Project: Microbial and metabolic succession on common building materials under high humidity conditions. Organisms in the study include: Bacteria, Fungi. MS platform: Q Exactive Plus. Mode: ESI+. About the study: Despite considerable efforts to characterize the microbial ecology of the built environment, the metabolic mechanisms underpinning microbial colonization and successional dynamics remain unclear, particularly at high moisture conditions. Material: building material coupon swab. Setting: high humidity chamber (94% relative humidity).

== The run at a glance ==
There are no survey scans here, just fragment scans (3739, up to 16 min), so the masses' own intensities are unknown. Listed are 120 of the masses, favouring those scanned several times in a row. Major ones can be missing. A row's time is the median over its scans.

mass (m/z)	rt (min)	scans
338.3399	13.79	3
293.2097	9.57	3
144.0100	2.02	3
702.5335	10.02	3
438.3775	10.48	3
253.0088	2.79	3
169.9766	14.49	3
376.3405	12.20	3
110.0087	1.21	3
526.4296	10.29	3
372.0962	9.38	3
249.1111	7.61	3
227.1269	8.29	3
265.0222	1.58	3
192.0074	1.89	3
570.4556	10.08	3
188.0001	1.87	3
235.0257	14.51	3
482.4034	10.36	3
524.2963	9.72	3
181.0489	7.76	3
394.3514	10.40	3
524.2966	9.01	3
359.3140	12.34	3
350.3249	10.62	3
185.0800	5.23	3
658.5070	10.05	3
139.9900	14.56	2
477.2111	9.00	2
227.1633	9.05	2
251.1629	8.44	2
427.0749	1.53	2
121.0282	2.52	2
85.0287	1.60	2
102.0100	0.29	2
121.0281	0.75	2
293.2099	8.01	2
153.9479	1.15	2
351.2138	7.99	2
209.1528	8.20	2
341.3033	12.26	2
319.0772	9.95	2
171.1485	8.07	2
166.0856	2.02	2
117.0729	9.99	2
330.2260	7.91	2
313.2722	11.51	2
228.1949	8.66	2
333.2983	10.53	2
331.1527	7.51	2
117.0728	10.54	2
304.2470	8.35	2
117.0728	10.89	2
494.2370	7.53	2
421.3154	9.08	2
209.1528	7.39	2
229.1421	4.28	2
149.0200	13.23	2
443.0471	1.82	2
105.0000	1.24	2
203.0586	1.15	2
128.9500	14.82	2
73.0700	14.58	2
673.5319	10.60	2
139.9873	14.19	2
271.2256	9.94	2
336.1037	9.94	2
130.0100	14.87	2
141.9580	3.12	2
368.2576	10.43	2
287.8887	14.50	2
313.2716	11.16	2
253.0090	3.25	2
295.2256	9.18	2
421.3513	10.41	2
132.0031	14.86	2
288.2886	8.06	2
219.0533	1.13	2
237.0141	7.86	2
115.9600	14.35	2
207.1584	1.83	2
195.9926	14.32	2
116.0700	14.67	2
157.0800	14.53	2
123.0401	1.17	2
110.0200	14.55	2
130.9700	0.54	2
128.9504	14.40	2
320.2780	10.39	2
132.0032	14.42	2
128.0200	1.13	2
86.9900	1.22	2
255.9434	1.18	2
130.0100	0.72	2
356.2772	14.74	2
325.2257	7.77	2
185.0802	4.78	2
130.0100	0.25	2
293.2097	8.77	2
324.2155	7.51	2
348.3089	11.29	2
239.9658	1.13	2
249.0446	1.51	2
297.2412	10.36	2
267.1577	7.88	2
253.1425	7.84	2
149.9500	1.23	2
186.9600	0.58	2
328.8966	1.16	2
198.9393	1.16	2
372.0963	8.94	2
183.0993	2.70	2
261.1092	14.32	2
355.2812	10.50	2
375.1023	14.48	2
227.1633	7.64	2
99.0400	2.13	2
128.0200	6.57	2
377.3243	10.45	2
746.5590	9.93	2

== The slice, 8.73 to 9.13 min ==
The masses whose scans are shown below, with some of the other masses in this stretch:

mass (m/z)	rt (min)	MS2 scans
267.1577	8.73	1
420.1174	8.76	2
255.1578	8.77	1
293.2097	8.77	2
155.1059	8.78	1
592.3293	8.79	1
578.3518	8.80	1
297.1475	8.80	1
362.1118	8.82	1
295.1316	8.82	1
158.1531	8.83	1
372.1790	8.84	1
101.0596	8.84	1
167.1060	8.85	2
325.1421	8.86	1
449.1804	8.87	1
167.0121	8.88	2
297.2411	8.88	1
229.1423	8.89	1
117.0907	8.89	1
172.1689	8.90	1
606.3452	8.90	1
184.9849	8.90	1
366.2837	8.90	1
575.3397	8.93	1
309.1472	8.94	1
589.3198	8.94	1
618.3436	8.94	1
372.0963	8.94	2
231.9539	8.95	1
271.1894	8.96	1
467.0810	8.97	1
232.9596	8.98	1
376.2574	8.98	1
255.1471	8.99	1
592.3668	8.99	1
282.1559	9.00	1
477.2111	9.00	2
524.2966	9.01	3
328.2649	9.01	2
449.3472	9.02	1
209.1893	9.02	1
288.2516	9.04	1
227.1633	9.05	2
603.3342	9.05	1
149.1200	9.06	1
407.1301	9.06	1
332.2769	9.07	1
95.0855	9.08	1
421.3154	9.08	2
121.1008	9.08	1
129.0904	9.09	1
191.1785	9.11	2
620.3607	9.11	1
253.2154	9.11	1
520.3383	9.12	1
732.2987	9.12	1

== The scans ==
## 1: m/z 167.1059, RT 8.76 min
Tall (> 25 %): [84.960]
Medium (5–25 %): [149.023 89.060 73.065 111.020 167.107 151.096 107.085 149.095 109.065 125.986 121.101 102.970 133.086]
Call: C10H15O2+; most likely C10H14O2 as [M+H]+. No structure assigned. Much of the strong signal is not assigned to this ion.

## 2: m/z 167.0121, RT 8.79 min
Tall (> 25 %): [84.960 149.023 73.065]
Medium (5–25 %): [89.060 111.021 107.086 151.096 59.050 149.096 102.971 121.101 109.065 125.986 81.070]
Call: By mass alone: 59.050 C3H7O+.

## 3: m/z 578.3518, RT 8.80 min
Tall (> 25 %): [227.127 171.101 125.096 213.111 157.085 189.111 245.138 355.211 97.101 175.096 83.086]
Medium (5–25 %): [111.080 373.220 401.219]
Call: Best ion formula, uncertain: C28H52NO11+.
Peak assignments:
83.086 = C6H11+
97.101 = C7H13+
111.080 = C7H11O+
125.096 = C8H13O+
157.085 = C8H13O3+
171.101 = C9H15O3+
175.096 = C8H15O4+
189.111 = C9H17O4+
213.111 = C11H17O4+
227.127 = C12H19O4+
245.138 = C12H21O5+
355.211 = C19H31O6+
373.220 = C19H33O7+
401.219 = C20H33O8+

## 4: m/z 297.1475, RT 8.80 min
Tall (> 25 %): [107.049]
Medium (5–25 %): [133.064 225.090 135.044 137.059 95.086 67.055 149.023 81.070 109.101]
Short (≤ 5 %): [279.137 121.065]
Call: Ion formula C19H21O3+; adduct and structure open. This scan alone may not settle the call.
Peak assignments:
67.055 = C5H7+
81.070 = C6H9+
95.086 = C7H11+
107.049 = C7H7O+
109.101 = C8H13+
133.064 = C9H9O+
135.044 = C8H7O2+
137.059 = C8H9O2+
149.023 = C8H5O3+
225.090 = C15H13O2+ loss of C4H8O
279.137 = C19H19O2+ loss of H2O

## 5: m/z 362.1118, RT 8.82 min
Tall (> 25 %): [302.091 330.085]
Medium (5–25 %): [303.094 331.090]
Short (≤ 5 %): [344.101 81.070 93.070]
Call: C20H16N3O4+; most likely C20H15N3O4 as [M+H]+. No structure assigned.
Structure candidates for C20H15N3O4 [M+H]+, most likely first:
COC(=O)Cc1ccccc1Oc1cc(Oc2ccccc2C#N)ncn1 0.48
not listed 0.52
Peak assignments:
302.091 = C18H12N3O2+ loss of C2H4O2
330.085 = C19H12N3O3+ loss of CH4O
344.101 = C20H14N3O3+ loss of H2O

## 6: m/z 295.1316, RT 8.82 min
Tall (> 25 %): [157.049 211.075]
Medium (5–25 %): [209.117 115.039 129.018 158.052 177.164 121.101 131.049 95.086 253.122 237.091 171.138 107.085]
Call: Best ion formula, uncertain: C19H19O3+. Much of the strong signal is not assigned to this ion.

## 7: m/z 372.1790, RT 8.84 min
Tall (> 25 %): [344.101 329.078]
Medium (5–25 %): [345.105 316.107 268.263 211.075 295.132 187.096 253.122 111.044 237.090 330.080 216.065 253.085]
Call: Best ion formula, uncertain: C21H26NO5+. Much of the strong signal is not assigned to this ion.

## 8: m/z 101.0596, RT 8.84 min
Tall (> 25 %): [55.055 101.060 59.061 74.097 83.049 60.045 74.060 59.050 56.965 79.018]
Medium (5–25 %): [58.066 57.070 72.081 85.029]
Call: Likely 5-valerolactone, O=C1CCCCO1 or a close isomer (C5H8O2, [M+H]+).

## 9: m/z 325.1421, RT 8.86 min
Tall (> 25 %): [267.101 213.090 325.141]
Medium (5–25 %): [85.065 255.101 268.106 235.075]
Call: Ion formula C20H21O4+; adduct and structure open.
Peak assignments:
85.065 = C5H9O+
213.090 = C14H13O2+
235.075 = C16H11O2+ loss of C4H10O2
255.101 = C16H15O3+ loss of C4H6O
267.101 = C17H15O3+ loss of C3H6O
325.141 = C20H21O4+ precursor

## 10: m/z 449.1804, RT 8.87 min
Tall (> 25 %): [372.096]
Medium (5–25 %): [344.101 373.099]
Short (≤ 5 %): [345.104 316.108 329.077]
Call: Best ion formula, uncertain: C27H26N2NaO3+. This ion alone may not settle the call.

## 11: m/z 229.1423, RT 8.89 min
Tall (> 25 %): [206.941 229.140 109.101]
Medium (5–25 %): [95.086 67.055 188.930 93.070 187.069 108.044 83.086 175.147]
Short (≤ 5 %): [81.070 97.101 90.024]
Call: Ion formula C12H21O4+; adduct and structure open. This scan alone may not settle the call.

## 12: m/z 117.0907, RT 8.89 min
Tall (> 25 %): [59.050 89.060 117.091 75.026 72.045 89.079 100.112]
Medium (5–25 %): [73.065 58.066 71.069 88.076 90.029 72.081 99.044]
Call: Best ion formula, uncertain: C6H13O2+.
Peak assignments:
59.050 = C3H7O+ loss of C3H6O
73.065 = C4H9O+ loss of C2H4O
89.060 = C4H9O2+ loss of C2H4
117.091 = C6H13O2+ precursor

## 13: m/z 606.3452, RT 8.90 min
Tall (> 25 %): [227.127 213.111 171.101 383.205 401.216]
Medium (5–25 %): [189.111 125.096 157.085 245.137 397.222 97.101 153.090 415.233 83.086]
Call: Best ion formula, uncertain: C29H52NO12+.
Peak assignments:
83.086 = C6H11+
97.101 = C7H13+
125.096 = C8H13O+
153.090 = C9H13O2+
157.085 = C8H13O3+
171.101 = C9H15O3+
189.111 = C9H17O4+
213.111 = C11H17O4+
227.127 = C12H19O4+
245.137 = C12H21O5+
383.205 = C20H31O7+
397.222 = C21H33O7+
401.216 = C20H33O8+
415.233 = C21H35O8+

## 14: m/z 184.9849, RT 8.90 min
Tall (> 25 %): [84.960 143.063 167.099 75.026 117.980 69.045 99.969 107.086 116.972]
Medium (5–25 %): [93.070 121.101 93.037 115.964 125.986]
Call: Not annotated.

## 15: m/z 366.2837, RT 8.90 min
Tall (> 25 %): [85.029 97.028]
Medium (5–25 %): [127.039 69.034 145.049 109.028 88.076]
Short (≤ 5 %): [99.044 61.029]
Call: Likely Lauryl glucoside, CCCCCCCCCCCCOC1OC(CO)C(O)C(O)C1O or a close isomer (C18H36O6, [M+NH4]+). Likely class: Fatty Acyls.
Peak assignments:
69.034 = C4H5O+
85.029 = C4H5O2+
97.028 = C5H5O2+
109.028 = C6H5O2+
127.039 = C6H7O3+
145.049 = C6H9O4+

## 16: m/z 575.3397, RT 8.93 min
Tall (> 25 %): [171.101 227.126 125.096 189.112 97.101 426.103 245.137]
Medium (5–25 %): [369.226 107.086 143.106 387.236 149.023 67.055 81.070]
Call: Best ion formula, uncertain: C29H51O11+.
Peak assignments:
67.055 = C5H7+
81.070 = C6H9+
97.101 = C7H13+
107.086 = C8H11+
125.096 = C8H13O+
143.106 = C8H15O2+
149.023 = C8H5O3+
171.101 = C9H15O3+
189.112 = C9H17O4+
227.126 = C12H19O4+
245.137 = C12H21O5+
369.226 = C20H33O6+
387.236 = C20H35O7+

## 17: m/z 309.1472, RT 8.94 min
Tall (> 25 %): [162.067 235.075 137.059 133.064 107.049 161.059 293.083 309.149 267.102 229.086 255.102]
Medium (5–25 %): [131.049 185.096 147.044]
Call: Ion formula C20H21O3+; adduct and structure open.
Peak assignments:
107.049 = C7H7O+
131.049 = C9H7O+
133.064 = C9H9O+
137.059 = C8H9O2+
147.044 = C9H7O2+
161.059 = C10H9O2+
162.067 = C10H10O2+•
185.096 = C13H13O+
229.086 = C14H13O3+ loss of C6H8
235.075 = C16H11O2+ loss of C4H10O
255.102 = C16H15O3+ loss of C4H6
267.102 = C17H15O3+ loss of C3H6
309.149 = C20H21O3+ precursor

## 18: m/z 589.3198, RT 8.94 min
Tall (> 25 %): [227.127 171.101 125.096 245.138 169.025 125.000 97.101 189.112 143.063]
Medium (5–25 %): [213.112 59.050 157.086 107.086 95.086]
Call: Best ion formula, uncertain: C29H49O12+.
Peak assignments:
59.050 = C3H7O+
95.086 = C7H11+
97.101 = C7H13+
107.086 = C8H11+
125.096 = C8H13O+
157.086 = C8H13O3+
171.101 = C9H15O3+
189.112 = C9H17O4+
213.112 = C11H17O4+
227.127 = C12H19O4+
245.138 = C12H21O5+

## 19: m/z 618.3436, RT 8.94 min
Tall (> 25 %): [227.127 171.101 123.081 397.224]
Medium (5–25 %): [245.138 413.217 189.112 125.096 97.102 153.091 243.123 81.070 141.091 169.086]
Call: By mass alone: 125.096 C8H13O+, 123.081 C8H11O+, 97.102 C7H13+, 81.070 C6H9+. Tentative formulas, best first: C30H52NO12+ 0.09.

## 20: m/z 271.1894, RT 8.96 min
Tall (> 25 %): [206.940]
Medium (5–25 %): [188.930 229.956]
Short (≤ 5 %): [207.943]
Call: Best ion formula, uncertain: C15H27O4+. Much of the strong signal is not assigned to this ion.

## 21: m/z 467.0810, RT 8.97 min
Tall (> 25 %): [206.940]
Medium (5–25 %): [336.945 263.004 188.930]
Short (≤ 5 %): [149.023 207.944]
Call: Likely inorganic or metal-containing ion.

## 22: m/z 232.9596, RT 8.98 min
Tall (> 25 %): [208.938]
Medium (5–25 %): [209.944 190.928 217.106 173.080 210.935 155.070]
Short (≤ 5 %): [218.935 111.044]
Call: Likely inorganic or metal-containing ion.

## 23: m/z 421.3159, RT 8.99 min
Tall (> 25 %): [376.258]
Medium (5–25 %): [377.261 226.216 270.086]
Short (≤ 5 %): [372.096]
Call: Losses from the precursor: C2H7N to 376.258. Tentative formulas, best first: C23H41N4O3+ 0.17.

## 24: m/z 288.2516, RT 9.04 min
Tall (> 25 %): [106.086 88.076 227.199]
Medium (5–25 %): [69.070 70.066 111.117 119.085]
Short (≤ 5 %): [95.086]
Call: [M+H]+ of Lauryl diethanolamide (C16H33NO3); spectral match. CCCCCCCCCCCC(=O)N(CCO)CCO The spectrum does not place double bonds or branches. (Lipids and lipid-like molecules > Fatty Acyls).
Peak assignments:
70.066 = C4H8N+
88.076 = C4H10NO+
95.086 = C7H11+
106.086 = C4H12NO2+
227.199 = C14H27O2+ loss of C2H7NO

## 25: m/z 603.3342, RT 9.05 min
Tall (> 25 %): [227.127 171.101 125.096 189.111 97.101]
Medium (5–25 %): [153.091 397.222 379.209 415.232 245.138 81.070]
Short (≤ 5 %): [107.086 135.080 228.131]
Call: Best ion formula, uncertain: C30H51O12+.
Peak assignments:
81.070 = C6H9+
97.101 = C7H13+
107.086 = C8H11+
125.096 = C8H13O+
135.080 = C9H11O+
153.091 = C9H13O2+
171.101 = C9H15O3+
189.111 = C9H17O4+
227.127 = C12H19O4+
245.138 = C12H21O5+
379.209 = C21H31O6+
397.222 = C21H33O7+
415.232 = C21H35O8+

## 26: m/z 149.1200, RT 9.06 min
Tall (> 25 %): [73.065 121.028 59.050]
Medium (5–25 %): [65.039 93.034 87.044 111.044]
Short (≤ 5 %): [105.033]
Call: Unknown.

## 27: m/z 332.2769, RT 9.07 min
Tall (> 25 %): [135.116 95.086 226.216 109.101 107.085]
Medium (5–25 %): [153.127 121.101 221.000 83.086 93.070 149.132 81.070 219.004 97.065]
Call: Ion formula C18H38NO4+; adduct and structure open.
Peak assignments:
81.070 = C6H9+
83.086 = C6H11+
93.070 = C7H9+
95.086 = C7H11+
97.065 = C6H9O+
107.085 = C8H11+
109.101 = C8H13+
121.101 = C9H13+
135.116 = C10H15+
149.132 = C11H17+
153.127 = C10H17O+
226.216 = C14H28NO+

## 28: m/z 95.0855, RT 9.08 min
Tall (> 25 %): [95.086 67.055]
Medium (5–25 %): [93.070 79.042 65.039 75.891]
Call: C7H11+; most likely C7H12O as [M+H-H2O]+. No structure assigned. This scan alone may not settle the call.
Structure candidates for C7H12O [M+H-H2O]+, most likely first:
2E,4Z-Heptadien-1-ol, CCC=CC=CCO 0.19
not listed 0.81
Peak assignments:
65.039 = C5H5+ loss of C2H6
67.055 = C5H7+ loss of C2H4
95.086 = C7H11+ precursor

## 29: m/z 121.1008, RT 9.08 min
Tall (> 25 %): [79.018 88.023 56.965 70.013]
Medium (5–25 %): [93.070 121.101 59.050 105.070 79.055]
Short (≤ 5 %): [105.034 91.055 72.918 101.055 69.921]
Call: Ion formula C9H13+; adduct and structure open. This ion alone may not settle the call. Much of the strong signal is not assigned to this ion.

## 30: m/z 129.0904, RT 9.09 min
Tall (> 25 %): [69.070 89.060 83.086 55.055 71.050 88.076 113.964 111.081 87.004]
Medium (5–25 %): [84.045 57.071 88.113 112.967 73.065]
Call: C7H13O2+; most likely C7H12O2 as [M+H]+. No structure assigned.
Peak assignments:
55.055 = C4H7+ loss of C3H6O2
57.071 = C4H9+ loss of C3H4O2
69.070 = C5H9+ loss of C2H4O2
71.050 = C4H7O+ loss of C3H6O
73.065 = C4H9O+ loss of C3H4O
83.086 = C6H11+ loss of CH2O2
111.081 = C7H11O+ loss of H2O

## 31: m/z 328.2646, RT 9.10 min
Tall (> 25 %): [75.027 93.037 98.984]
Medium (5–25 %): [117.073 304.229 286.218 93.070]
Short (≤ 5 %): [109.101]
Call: Losses from the precursor: C3H6 to 286.218. By mass alone: 93.070 C7H9+.

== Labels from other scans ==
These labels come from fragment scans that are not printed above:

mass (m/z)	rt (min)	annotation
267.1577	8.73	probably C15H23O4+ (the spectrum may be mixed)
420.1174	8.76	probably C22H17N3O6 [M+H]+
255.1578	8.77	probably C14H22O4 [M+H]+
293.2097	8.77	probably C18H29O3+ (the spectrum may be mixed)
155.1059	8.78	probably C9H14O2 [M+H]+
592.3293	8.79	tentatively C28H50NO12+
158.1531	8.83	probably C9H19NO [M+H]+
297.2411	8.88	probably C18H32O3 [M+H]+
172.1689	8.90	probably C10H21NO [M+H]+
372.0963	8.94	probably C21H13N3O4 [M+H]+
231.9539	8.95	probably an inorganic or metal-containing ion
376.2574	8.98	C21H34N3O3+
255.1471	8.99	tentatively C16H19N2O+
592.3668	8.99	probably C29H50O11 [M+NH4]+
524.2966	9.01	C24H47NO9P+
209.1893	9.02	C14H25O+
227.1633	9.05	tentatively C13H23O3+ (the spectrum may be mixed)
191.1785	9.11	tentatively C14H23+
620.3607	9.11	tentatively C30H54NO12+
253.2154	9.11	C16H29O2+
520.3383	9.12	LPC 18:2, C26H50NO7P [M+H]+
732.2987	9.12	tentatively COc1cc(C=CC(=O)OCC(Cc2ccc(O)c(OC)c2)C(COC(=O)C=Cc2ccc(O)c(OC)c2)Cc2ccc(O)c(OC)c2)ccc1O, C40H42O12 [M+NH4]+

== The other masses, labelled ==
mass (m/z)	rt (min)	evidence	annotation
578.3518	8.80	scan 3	tentatively C28H52NO11+
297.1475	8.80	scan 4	probably C19H21O3+
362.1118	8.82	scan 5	probably C20H15N3O4 [M+H]+
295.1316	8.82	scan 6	tentatively C19H19O3+ (the spectrum may be mixed)
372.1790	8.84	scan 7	tentatively C21H26NO5+ (the spectrum may be mixed)
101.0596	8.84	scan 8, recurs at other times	likely 5-valerolactone or an isomer, C5H8O2 [M+H]+ (perhaps background, or a peak's tail)
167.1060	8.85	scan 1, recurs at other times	probably C10H14O2 [M+H]+ (the spectrum may be mixed) (perhaps background, or a peak's tail)
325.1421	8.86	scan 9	C20H21O4+
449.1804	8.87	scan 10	tentatively C27H26N2NaO3+
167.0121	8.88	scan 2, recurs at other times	not assigned (perhaps background, or a peak's tail)
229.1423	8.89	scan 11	probably C12H21O4+
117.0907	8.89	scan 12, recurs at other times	tentatively C6H13O2+ (perhaps background, or a peak's tail)
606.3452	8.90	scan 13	tentatively C29H52NO12+
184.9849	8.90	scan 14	not assigned
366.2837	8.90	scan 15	likely Lauryl glucoside or an isomer, C18H36O6 [M+NH4]+, usually a lab contaminant
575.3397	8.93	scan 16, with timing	probably [M+H]+ of the molecule that gives 592.3668 (C29H50O11)
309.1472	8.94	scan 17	C20H21O3+
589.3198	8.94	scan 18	tentatively C29H49O12+
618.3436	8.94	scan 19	not assigned
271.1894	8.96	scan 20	tentatively C15H27O4+ (the spectrum may be mixed)
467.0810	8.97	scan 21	probably an inorganic or metal-containing ion
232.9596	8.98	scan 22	probably an inorganic or metal-containing ion
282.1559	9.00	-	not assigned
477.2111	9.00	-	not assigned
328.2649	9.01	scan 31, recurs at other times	not assigned (perhaps background, or a peak's tail)
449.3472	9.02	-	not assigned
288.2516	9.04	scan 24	putatively Lauryl diethanolamide or an isomer, C16H33NO3 [M+H]+, usually a lab contaminant
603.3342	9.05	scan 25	tentatively C30H51O12+
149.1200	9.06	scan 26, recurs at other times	not assigned (perhaps background, or a peak's tail)
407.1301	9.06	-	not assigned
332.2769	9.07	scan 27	C18H38NO4+
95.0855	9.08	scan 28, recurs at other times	probably C7H12O [M+H-H2O]+ (perhaps background, or a peak's tail)
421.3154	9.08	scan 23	not assigned
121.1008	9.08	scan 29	probably C9H13+ (the spectrum may be mixed)
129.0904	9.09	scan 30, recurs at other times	probably C7H12O2 [M+H]+ (perhaps background, or a peak's tail)

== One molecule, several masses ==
- At 8.99 min, 2 masses probably come from one molecule, C29H50O11: 592.3668 [M+NH4]+ and 575.3397 [M+H]+.